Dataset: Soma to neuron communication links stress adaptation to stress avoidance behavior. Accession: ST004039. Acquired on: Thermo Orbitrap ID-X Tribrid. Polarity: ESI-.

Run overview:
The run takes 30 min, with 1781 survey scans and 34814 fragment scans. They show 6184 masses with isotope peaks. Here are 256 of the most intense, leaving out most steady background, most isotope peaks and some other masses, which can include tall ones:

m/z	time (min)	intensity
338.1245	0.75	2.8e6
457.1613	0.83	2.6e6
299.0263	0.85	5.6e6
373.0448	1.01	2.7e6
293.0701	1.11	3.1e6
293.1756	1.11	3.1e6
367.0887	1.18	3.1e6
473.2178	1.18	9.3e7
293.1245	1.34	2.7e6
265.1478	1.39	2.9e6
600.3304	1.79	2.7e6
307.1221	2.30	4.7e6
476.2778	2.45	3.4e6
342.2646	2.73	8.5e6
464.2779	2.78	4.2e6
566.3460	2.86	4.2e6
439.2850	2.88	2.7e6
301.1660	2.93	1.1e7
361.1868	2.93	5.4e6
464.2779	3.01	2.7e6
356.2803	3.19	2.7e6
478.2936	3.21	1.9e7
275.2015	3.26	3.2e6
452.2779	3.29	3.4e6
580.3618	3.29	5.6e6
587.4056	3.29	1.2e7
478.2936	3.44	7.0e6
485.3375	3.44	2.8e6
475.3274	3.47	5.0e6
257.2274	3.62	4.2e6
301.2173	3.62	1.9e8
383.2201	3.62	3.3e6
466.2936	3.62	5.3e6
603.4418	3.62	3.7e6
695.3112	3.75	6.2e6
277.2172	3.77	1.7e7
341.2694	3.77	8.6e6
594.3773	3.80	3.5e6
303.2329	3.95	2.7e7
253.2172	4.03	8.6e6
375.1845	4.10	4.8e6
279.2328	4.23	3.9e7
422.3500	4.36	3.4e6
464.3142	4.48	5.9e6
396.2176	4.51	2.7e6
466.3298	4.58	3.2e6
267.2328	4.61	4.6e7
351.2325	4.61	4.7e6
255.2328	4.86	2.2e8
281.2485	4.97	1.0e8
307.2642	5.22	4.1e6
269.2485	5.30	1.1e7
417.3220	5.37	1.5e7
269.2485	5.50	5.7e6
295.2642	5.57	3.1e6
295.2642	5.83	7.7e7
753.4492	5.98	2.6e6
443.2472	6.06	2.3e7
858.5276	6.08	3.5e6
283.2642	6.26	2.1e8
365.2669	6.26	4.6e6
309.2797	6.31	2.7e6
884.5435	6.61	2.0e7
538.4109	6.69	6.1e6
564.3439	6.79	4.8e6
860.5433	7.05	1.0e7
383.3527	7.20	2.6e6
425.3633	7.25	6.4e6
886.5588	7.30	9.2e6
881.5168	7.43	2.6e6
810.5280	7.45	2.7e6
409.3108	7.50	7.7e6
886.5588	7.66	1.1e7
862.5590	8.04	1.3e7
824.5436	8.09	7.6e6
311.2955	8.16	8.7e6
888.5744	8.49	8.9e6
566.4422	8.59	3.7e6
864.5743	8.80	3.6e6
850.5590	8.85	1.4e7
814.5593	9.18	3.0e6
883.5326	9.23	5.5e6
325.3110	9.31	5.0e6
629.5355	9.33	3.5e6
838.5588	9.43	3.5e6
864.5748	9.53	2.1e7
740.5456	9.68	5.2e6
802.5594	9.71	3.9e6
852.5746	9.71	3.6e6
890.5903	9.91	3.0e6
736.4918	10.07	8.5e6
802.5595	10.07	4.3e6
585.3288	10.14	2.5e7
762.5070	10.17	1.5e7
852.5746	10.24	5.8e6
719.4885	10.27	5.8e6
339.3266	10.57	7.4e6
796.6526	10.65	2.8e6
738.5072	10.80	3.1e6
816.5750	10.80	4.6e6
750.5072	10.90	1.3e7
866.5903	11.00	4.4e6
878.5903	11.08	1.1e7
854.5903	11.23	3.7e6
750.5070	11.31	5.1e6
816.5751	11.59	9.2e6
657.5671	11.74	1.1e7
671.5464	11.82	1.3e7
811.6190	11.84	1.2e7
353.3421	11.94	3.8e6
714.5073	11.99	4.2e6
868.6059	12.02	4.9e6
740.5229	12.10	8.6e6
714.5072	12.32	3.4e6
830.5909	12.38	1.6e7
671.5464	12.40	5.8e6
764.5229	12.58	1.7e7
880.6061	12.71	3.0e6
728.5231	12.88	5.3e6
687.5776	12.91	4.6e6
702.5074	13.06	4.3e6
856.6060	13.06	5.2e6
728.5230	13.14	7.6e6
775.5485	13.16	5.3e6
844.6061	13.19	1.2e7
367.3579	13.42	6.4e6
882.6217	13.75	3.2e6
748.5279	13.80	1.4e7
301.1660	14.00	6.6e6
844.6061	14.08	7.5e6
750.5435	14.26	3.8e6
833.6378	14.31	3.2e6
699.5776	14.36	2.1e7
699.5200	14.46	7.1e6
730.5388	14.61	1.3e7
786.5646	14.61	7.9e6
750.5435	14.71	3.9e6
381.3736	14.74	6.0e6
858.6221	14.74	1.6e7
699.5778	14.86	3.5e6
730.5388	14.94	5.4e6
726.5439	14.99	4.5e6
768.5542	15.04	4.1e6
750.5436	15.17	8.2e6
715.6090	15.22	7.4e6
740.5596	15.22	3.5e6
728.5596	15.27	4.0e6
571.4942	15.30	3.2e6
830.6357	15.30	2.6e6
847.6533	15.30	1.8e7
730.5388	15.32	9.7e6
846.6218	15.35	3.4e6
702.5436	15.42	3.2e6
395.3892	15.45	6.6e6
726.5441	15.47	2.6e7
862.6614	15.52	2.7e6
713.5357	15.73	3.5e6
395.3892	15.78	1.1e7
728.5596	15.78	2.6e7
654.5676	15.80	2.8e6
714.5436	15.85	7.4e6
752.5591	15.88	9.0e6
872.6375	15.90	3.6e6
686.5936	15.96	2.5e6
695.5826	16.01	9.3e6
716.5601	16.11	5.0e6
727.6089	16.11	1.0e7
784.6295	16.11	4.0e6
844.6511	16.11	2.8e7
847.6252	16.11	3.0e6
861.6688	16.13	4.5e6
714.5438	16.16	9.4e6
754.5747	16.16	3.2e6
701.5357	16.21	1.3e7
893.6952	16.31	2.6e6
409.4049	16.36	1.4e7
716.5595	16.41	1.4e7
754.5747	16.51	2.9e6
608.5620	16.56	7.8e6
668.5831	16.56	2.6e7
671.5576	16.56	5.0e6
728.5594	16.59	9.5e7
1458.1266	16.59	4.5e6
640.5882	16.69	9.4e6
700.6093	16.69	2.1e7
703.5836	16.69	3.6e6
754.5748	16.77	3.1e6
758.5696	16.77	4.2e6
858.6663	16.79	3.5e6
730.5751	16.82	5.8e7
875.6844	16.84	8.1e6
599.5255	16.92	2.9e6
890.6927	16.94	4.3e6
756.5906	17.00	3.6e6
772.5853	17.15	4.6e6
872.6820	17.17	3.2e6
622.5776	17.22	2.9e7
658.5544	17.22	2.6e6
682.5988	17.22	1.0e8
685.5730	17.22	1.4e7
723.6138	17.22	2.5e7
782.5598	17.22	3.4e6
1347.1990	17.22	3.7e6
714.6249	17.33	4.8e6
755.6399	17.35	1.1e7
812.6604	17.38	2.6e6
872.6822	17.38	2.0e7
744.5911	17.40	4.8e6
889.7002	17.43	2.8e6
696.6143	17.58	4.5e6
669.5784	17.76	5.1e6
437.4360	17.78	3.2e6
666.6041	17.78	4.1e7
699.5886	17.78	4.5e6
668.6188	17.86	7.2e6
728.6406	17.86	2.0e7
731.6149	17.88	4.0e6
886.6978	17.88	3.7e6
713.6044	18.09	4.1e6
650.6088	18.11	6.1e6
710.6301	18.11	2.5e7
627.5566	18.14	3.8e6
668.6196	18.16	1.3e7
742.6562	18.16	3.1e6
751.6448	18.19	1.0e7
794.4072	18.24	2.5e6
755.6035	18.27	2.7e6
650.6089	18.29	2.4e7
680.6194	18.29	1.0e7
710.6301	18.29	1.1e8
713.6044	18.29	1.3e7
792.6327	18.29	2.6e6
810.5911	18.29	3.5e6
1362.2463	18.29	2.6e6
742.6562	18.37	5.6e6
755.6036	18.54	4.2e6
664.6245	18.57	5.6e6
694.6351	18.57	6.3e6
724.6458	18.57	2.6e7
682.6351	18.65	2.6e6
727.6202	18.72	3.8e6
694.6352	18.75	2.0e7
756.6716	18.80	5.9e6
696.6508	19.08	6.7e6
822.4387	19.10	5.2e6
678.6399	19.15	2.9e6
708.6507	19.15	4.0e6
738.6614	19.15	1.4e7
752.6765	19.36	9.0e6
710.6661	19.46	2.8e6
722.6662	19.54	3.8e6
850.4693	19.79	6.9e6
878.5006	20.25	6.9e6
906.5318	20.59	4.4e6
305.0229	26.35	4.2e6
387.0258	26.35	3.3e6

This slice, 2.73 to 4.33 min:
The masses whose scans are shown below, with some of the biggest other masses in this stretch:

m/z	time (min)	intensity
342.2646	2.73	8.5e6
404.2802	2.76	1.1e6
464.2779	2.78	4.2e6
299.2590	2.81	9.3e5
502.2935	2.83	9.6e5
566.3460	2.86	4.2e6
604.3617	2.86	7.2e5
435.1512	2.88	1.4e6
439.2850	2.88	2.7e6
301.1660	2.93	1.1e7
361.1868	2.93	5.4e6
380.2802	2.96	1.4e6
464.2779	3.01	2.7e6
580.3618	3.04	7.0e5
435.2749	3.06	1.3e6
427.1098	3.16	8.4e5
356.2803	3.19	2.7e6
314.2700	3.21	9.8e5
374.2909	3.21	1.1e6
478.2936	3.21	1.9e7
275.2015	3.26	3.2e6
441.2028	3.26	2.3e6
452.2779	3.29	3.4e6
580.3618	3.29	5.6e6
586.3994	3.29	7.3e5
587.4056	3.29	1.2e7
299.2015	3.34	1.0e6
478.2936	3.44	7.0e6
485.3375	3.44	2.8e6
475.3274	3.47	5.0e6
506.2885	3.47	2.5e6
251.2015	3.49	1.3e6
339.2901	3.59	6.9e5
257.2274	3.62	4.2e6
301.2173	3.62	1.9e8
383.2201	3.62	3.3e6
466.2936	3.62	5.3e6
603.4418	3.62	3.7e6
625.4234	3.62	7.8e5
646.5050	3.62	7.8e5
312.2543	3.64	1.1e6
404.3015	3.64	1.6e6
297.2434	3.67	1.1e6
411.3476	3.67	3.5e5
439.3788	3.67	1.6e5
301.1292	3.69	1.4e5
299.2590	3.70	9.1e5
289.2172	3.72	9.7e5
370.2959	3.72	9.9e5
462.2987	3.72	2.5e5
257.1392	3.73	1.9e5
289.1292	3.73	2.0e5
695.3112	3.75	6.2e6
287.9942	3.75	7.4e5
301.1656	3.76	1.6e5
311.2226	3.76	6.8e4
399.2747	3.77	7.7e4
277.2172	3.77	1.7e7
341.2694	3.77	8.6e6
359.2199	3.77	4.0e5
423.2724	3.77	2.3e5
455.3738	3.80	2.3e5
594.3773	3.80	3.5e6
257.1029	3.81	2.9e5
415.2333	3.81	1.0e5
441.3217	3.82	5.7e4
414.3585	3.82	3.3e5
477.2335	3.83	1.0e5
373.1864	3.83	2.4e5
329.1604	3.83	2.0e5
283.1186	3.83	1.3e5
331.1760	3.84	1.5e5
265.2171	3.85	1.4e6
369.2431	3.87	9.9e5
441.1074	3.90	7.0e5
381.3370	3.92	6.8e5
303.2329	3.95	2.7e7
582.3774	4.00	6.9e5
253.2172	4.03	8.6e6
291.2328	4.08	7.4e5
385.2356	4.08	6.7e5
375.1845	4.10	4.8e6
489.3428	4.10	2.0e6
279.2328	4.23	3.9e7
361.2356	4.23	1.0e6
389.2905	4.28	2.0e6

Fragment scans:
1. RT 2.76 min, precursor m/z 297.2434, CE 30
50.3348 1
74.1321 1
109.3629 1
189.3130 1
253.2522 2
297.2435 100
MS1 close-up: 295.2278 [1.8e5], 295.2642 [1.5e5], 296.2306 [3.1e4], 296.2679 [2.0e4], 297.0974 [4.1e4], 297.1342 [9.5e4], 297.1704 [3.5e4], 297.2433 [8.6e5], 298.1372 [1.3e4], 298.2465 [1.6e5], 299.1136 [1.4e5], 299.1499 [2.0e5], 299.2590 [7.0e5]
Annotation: Ion formula C18H33O3-; adduct and structure open. This scan alone may not settle the call.

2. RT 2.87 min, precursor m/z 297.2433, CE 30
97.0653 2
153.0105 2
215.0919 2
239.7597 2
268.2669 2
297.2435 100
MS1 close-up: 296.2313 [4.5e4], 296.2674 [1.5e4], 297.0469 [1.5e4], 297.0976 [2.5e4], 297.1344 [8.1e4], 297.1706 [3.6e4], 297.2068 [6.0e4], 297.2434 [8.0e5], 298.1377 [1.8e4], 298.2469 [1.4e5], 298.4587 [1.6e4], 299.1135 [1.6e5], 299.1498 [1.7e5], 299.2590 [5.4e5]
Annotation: Ion formula probably C18H33O3-.

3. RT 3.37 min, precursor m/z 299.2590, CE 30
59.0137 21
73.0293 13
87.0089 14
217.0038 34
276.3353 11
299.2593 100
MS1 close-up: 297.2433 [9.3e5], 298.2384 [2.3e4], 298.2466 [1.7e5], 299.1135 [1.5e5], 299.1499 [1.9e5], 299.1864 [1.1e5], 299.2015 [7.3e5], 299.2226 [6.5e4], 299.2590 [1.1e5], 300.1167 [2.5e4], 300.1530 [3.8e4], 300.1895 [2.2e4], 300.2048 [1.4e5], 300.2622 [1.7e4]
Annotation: Ion formula probably C18H35O3-. This ion alone may not settle the call. The spectrum may be mixed.
Annotated peaks: 299.2593 C18H35O3- precursor | 87.0089 C3H3O3- | 73.0293 C3H5O2- | 59.0137 C2H3O2-

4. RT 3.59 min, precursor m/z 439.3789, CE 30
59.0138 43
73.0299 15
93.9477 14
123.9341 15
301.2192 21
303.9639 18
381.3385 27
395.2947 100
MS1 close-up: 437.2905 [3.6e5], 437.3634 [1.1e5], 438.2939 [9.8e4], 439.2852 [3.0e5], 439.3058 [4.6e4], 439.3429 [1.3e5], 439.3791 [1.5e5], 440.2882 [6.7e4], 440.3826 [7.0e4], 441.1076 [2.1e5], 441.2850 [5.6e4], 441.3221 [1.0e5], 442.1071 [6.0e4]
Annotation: Ion formula probably C27H51O4-. This scan alone may not settle the call. The spectrum may be mixed.

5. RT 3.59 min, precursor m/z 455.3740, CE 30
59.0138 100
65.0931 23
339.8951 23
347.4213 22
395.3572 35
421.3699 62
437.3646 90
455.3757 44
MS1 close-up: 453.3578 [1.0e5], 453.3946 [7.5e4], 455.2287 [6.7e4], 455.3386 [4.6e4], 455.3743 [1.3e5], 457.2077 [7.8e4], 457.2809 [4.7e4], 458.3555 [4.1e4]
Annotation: Ion formula C27H51O5-; adduct and structure open.
Annotated peaks: 455.3757 C27H51O5- precursor | 437.3646 C27H49O4- loss of H2O | 59.0138 C2H3O2-

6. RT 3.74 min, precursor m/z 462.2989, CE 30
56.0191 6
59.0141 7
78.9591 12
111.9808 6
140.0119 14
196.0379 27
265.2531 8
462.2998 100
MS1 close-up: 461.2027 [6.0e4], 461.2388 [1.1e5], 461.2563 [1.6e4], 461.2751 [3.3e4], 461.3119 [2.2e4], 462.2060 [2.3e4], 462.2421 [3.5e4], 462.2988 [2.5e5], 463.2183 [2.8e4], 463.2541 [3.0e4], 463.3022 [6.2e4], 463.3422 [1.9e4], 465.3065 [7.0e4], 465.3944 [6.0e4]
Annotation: Ion formula C23H45NO6P-; adduct and structure open.
Annotated peaks: 462.2998 C23H45NO6P- precursor | 265.2531 C18H33O- | 196.0379 C5H11NO5P- | 140.0119 C2H7NO4P- | 78.9591 O3P- | 59.0141 C2H3O2-

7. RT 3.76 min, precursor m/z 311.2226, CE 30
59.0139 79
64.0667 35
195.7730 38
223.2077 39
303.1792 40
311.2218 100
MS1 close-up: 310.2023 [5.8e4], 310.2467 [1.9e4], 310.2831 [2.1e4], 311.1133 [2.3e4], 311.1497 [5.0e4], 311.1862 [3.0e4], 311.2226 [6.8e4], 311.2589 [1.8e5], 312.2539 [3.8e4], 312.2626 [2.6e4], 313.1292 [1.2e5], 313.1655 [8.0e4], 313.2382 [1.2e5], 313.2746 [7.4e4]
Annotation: Ion formula probably C18H31O4-. The spectrum may be mixed.

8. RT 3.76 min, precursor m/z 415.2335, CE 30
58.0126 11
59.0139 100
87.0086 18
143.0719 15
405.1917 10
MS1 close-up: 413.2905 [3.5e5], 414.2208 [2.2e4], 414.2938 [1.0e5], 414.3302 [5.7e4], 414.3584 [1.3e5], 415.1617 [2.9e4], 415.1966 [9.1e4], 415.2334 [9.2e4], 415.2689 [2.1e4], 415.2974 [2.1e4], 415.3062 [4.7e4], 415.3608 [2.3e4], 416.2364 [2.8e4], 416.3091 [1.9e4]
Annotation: Ion formula probably C21H35O8-. The spectrum may be mixed.
Annotated peaks: 143.0719 C7H11O3- | 87.0086 C3H3O3- | 59.0139 C2H3O2-

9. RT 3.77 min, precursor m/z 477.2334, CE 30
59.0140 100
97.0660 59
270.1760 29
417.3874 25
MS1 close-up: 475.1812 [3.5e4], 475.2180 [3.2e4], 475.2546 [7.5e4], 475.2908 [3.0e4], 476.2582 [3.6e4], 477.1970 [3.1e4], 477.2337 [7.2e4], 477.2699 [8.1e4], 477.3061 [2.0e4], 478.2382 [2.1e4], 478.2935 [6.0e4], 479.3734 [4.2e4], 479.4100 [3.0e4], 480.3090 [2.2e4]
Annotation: Ion formula C22H37O11-; adduct and structure open. This scan alone may not settle the call. The spectrum may be mixed.
Annotated peaks: 97.0660 C6H9O- | 59.0140 C2H3O2-

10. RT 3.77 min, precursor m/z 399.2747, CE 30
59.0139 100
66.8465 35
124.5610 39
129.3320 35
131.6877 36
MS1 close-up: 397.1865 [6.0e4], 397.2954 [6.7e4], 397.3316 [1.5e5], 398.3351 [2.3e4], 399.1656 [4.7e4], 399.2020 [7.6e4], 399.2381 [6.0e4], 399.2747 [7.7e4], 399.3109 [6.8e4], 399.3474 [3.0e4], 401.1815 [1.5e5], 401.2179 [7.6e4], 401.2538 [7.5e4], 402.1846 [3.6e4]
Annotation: Ion formula probably C22H39O6-. This ion alone may not settle the call. Some main peaks are unassigned, so the spectrum may be mixed. The spectrum may be mixed.

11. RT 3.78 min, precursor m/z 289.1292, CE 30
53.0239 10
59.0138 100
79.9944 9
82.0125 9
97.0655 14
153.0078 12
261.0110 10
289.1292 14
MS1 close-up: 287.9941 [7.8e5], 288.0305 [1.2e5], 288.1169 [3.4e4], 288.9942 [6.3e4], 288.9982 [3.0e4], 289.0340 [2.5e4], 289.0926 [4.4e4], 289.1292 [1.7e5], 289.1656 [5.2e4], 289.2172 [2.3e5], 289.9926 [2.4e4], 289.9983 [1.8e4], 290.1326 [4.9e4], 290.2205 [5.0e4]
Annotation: Ion formula C13H21O7-; adduct and structure open. This scan alone may not settle the call. The spectrum may be mixed.
Annotated peaks: 289.1292 C13H21O7- precursor | 97.0655 C6H9O- | 59.0138 C2H3O2-

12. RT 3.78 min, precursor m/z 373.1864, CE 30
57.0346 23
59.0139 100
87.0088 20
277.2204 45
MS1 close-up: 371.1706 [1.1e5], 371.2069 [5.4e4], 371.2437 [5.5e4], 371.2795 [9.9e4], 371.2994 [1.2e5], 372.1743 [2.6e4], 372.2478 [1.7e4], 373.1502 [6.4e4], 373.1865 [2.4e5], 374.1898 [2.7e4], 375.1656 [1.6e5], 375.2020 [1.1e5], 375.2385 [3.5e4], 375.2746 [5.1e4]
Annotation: Ion formula probably C18H29O8-.
Annotated peaks: 87.0088 C3H3O3- | 59.0139 C2H3O2- | 57.0346 C3H5O-

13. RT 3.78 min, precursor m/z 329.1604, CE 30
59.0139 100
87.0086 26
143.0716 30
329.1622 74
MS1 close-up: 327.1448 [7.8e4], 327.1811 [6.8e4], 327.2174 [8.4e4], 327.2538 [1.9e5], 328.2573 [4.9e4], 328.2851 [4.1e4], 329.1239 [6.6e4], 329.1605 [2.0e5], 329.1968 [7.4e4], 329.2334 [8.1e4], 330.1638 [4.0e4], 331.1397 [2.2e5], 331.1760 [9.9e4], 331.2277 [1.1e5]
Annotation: Ion formula C16H25O7-; adduct and structure open. This scan alone may not settle the call. The spectrum may be mixed.
Annotated peaks: 329.1622 C16H25O7- precursor | 143.0716 C7H11O3- | 87.0086 C3H3O3- | 59.0139 C2H3O2-

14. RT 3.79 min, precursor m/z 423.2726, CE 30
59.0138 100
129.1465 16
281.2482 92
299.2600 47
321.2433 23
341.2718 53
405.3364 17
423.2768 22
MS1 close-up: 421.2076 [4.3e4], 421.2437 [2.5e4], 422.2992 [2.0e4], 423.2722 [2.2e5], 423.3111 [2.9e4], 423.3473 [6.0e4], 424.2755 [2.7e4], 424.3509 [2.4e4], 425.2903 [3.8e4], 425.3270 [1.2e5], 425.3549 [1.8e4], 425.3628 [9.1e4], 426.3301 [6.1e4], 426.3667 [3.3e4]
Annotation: Ion formula C22H40NaO6-; adduct and structure open. This ion alone may not settle the call.
Annotated peaks: 423.2768 C22H40NaO6- precursor | 321.2433 C20H33O3- | 299.2600 C18H35O3- | 281.2482 C18H33O2- | 59.0138 C2H3O2-

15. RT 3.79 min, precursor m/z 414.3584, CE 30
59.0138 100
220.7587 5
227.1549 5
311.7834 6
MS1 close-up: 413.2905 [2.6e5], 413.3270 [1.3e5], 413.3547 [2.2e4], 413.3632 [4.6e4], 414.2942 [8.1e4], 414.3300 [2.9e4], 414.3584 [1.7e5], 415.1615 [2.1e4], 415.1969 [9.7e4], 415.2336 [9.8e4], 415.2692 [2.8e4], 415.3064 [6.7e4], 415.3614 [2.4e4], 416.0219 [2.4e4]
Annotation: Ion formula C24H48NO4-; adduct and structure open.
Annotated peaks: 59.0138 C2H3O2-

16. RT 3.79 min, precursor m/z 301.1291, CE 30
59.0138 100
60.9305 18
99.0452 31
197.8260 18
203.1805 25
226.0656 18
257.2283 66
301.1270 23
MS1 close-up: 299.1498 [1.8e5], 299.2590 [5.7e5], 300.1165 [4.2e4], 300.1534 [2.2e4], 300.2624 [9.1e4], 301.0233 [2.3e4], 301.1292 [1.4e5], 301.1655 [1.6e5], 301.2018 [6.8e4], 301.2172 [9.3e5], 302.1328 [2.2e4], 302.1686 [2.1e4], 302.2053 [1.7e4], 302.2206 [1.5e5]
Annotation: Ion formula probably C14H21O7-. This scan alone may not settle the call. The spectrum may be mixed.

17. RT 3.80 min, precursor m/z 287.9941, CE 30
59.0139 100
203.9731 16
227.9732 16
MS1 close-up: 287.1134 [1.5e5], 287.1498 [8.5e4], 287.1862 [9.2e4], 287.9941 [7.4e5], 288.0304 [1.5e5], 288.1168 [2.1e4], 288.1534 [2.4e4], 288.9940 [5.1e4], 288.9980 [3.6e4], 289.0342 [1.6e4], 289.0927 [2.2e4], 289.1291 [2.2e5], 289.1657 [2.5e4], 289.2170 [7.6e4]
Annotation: Neutral losses: C2H4O2 to 227.9732. Formula candidates: C8H8N3O5P2-, score 0.68; C6H11NO8PS-, score 0.22. The first would be C8H9N3O5P2 as [M-H]-. Assuming C8H8N3O5P2-: assigned ions: 227.9732 C6H4N3O3P2-, 203.9731 C4H4N3O3P2-, 59.0139 C2H3O2-.

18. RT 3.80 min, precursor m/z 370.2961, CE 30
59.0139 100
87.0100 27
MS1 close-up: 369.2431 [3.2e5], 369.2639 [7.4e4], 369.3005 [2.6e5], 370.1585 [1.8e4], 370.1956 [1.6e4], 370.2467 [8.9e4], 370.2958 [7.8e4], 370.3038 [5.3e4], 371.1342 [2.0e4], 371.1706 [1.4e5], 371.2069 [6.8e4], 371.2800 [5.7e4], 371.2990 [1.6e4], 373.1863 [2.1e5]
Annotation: Ion formula C21H40NO4-; adduct and structure open.
Annotated peaks: 59.0139 C2H3O2-

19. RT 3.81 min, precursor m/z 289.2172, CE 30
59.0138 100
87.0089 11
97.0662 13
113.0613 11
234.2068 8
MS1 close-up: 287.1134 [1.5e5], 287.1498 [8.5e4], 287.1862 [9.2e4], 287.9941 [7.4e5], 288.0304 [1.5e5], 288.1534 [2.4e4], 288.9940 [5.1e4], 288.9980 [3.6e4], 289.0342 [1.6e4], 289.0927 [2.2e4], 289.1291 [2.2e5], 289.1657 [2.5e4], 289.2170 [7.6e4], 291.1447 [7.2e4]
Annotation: Ion formula probably C19H29O2-. The spectrum may be mixed.
Annotated peaks: 113.0613 C6H9O2- | 97.0662 C6H9O- | 59.0138 C2H3O2-

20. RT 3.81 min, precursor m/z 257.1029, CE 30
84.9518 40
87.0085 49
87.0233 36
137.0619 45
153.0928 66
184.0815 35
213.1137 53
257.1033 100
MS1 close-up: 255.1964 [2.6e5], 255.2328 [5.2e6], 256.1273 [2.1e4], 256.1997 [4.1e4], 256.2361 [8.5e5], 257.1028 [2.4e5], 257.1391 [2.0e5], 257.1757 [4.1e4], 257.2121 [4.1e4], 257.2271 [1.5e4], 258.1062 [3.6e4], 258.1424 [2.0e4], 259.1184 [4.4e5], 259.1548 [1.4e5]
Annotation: Ion formula probably C12H17O6-. The spectrum may be mixed.
Annotated peaks: 257.1033 C12H17O6- precursor | 213.1137 C11H17O4- loss of CO2 | 153.0928 C9H13O2- | 87.0085 C3H3O3-

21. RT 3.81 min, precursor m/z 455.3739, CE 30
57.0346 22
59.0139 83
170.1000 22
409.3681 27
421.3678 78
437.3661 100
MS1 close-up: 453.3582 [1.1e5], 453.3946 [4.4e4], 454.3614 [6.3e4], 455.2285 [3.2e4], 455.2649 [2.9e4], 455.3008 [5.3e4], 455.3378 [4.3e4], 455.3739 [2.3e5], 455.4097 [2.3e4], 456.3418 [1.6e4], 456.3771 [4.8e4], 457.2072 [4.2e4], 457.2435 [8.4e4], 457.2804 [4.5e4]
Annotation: Ion formula C27H51O5-; adduct and structure open.

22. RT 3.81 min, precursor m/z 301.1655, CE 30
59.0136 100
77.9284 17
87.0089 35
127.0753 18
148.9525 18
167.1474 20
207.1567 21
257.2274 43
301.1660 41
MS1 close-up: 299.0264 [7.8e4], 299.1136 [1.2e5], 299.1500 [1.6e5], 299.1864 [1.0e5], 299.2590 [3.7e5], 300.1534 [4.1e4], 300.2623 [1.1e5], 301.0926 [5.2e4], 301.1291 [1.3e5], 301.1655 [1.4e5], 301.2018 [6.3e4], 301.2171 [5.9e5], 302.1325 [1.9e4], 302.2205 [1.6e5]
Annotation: Ion formula probably C15H25O6-. The spectrum may be mixed.

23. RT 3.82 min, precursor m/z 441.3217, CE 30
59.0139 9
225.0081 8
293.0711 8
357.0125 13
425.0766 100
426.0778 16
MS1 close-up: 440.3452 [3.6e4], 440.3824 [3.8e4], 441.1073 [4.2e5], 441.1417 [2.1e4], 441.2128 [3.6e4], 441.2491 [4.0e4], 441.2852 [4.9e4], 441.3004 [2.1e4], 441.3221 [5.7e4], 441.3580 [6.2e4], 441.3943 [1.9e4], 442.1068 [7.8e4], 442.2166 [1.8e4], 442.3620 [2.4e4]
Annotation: Ion formula probably C25H45O6-. This ion alone may not settle the call. Some main peaks are unassigned, so the spectrum may be mixed. The spectrum may be mixed.

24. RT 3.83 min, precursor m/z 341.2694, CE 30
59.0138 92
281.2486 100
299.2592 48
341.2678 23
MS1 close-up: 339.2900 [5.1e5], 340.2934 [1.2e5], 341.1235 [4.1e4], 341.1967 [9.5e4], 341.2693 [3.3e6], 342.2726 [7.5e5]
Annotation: Ion formula C20H37O4-; adduct and structure open.
Annotated peaks: 341.2678 C20H37O4- precursor | 299.2592 C18H35O3- loss of C2H2O | 281.2486 C18H33O2- loss of C2H4O2 | 59.0138 C2H3O2-

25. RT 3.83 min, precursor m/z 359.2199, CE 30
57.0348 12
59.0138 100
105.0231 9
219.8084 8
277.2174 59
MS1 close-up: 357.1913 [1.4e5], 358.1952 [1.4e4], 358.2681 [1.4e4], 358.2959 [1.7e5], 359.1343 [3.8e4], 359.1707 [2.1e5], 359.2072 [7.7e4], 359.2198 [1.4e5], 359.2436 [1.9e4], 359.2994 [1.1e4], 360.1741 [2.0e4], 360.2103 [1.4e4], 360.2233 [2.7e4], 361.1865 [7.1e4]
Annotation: Ion formula probably C20H32NaO4-. This ion alone may not settle the call. The spectrum may be mixed.
Annotated peaks: 277.2174 C18H29O2- loss of C2H3NaO2 | 59.0138 C2H3O2- | 57.0348 C3H5O-

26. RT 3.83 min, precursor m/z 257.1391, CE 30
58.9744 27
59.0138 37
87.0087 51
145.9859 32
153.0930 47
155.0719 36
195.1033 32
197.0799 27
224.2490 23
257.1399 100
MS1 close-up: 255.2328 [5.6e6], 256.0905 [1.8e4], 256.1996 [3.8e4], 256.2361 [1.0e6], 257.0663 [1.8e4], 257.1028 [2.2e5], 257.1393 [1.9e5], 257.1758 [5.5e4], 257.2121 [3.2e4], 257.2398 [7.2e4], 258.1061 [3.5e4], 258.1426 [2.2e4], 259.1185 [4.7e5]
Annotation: Ion formula probably C13H21O5-. The spectrum may be mixed.
Annotated peaks: 257.1399 C13H21O5- precursor | 195.1033 C11H15O3- loss of C2H6O2 | 155.0719 C8H11O3- | 153.0930 C9H13O2- | 87.0087 C3H3O3- | 59.0138 C2H3O2-

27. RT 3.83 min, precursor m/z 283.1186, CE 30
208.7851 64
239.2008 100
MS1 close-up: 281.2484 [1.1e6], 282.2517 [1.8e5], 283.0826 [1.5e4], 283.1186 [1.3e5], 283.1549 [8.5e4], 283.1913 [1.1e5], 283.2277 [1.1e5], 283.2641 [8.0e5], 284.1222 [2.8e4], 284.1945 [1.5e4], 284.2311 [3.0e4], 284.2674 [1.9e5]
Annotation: Ion formula probably C14H19O6-. This scan alone may not settle the call. The spectrum may be mixed.

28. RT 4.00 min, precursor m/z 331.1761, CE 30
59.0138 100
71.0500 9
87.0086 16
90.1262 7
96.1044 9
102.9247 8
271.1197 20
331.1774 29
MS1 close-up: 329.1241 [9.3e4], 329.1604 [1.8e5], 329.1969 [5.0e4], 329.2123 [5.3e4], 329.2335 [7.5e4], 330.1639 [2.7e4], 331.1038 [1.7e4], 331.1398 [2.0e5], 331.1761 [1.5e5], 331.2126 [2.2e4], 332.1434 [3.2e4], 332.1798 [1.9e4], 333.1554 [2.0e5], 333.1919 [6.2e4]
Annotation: Ion formula C16H27O7-; adduct and structure open.
Annotated peaks: 331.1774 C16H27O7- precursor | 87.0086 C3H3O3- | 71.0500 C4H7O- | 59.0138 C2H3O2-

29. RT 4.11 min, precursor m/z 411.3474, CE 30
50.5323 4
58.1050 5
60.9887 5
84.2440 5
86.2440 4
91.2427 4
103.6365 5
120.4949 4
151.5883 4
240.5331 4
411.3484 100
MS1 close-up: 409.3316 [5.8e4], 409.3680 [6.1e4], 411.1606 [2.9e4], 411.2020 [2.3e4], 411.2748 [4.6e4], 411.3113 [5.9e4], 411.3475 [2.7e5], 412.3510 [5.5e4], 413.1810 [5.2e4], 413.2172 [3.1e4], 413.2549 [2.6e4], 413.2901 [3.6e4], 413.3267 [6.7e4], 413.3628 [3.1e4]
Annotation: Ion formula C25H47O4-; adduct and structure open. This scan alone may not settle the call.

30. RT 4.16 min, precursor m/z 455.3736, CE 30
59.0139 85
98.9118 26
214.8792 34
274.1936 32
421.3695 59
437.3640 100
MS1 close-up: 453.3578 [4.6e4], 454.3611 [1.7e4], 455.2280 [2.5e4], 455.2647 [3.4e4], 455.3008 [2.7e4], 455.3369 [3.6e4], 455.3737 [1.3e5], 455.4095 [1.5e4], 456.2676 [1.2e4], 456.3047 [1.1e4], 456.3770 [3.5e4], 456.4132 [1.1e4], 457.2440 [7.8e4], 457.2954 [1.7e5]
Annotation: Ion formula C27H51O5-; adduct and structure open.
Annotated peaks: 437.3640 C27H49O4- loss of H2O | 59.0139 C2H3O2-

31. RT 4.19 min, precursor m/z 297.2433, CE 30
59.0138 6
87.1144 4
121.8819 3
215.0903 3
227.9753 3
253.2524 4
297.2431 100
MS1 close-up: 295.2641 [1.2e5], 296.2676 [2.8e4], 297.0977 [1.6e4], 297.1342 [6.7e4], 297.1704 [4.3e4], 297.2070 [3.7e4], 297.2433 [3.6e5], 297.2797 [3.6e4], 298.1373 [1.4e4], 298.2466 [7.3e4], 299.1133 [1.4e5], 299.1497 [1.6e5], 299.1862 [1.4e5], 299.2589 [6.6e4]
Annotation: Ion formula C18H33O3-; adduct and structure open.

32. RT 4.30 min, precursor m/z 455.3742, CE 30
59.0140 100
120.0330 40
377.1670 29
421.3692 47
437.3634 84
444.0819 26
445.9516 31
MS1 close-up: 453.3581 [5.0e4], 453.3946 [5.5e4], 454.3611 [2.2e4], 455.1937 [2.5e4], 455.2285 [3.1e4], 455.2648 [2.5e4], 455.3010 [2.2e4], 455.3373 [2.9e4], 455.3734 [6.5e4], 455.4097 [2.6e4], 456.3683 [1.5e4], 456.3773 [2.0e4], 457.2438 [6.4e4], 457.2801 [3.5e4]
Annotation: Ion formula C27H51O5-; adduct and structure open.
Annotated peaks: 437.3634 C27H49O4- loss of H2O | 59.0140 C2H3O2-

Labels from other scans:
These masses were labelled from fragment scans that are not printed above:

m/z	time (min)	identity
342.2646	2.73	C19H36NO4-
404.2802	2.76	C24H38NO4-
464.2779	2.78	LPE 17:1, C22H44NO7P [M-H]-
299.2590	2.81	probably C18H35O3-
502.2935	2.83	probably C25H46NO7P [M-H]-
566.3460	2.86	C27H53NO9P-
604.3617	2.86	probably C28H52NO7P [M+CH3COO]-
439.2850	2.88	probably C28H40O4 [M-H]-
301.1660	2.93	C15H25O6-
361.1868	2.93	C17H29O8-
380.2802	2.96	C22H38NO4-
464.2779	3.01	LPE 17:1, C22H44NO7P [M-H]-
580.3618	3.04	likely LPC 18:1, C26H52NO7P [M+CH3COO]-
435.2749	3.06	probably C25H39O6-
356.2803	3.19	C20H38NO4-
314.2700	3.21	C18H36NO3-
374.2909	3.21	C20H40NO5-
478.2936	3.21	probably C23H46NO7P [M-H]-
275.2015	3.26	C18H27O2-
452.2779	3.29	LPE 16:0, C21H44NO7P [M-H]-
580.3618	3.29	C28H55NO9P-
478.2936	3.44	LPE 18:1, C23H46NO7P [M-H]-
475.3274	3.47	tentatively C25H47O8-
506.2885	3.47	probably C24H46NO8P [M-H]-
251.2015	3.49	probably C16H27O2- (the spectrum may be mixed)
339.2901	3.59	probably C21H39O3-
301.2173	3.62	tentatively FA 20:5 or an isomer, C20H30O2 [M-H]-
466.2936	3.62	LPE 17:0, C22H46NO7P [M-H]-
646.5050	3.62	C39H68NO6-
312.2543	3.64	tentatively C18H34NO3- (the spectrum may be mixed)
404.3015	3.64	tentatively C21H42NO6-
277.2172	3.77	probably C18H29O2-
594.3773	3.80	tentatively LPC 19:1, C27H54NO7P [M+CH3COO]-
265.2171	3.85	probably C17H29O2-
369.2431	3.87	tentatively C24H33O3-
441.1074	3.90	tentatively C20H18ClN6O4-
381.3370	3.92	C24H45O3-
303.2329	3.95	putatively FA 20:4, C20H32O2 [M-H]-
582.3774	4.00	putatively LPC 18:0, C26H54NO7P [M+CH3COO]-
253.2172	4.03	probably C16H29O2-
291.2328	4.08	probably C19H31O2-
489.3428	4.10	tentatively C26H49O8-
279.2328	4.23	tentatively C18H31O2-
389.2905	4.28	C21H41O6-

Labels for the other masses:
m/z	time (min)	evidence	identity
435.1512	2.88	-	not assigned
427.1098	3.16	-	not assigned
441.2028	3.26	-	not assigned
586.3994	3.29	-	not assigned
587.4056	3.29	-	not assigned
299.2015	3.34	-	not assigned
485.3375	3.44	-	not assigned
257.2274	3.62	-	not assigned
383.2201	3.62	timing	probably [M-H+CH3COONa]- of the molecule that gives 301.2173 (tentatively FA 20:5 or an isomer)
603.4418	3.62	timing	probably [2M-H]- of the molecule that gives 301.2173 (tentatively FA 20:5 or an isomer)
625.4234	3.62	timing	probably [2M+Na-2H]- of the molecule that gives 301.2173 (tentatively FA 20:5 or an isomer)
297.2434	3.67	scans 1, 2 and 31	probably C18H33O3-
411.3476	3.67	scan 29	probably C25H47O4-
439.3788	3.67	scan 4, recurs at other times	tentatively C27H51O4- (the spectrum may be mixed) (perhaps background, or a peak's tail)
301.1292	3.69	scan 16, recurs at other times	tentatively C14H21O7- (the spectrum may be mixed) (perhaps background, or a peak's tail)
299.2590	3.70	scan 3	tentatively C18H35O3- (the spectrum may be mixed)
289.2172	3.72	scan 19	tentatively C19H29O2- (the spectrum may be mixed)
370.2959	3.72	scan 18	C21H40NO4-
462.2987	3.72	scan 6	C23H45NO6P-
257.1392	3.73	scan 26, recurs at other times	tentatively C13H21O5- (the spectrum may be mixed) (perhaps background, or a peak's tail)
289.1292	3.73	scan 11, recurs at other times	probably C13H21O7- (the spectrum may be mixed) (perhaps background, or a peak's tail)
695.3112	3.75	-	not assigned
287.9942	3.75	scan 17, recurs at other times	not assigned (perhaps background, or a peak's tail)
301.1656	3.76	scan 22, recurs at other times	tentatively C15H25O6- (the spectrum may be mixed) (perhaps background, or a peak's tail)
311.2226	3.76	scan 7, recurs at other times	tentatively C18H31O4- (the spectrum may be mixed) (perhaps background, or a peak's tail)
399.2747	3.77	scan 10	tentatively C22H39O6- (the spectrum may be mixed)
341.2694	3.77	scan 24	C20H37O4-
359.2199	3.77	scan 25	tentatively C20H32NaO4- (the spectrum may be mixed)
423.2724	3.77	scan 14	probably C22H40NaO6-
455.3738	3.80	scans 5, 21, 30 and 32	C27H51O5-
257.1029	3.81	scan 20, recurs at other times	tentatively C12H17O6- (the spectrum may be mixed) (perhaps background, or a peak's tail)
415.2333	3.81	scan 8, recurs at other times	tentatively C21H35O8- (the spectrum may be mixed) (perhaps background, or a peak's tail)
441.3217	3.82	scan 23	tentatively C25H45O6- (the spectrum may be mixed)
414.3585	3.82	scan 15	C24H48NO4-
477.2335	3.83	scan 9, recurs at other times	probably C22H37O11- (the spectrum may be mixed) (perhaps background, or a peak's tail)
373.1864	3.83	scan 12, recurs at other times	tentatively C18H29O8- (perhaps background, or a peak's tail)
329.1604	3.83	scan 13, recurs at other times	probably C16H25O7- (the spectrum may be mixed) (perhaps background, or a peak's tail)
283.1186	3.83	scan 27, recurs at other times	tentatively C14H19O6- (the spectrum may be mixed) (perhaps background, or a peak's tail)
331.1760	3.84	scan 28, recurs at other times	C16H27O7- (perhaps background, or a peak's tail)
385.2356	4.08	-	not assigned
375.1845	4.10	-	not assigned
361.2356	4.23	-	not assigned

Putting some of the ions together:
- At 3.62 min, 4 masses probably come from one molecule, tentatively FA 20:5 or an isomer (C20H30O2): 301.2173 [M-H]-, 383.2201 [M-H+CH3COONa]-, 603.4418 [2M-H]- and 625.4234 [2M+Na-2H]-.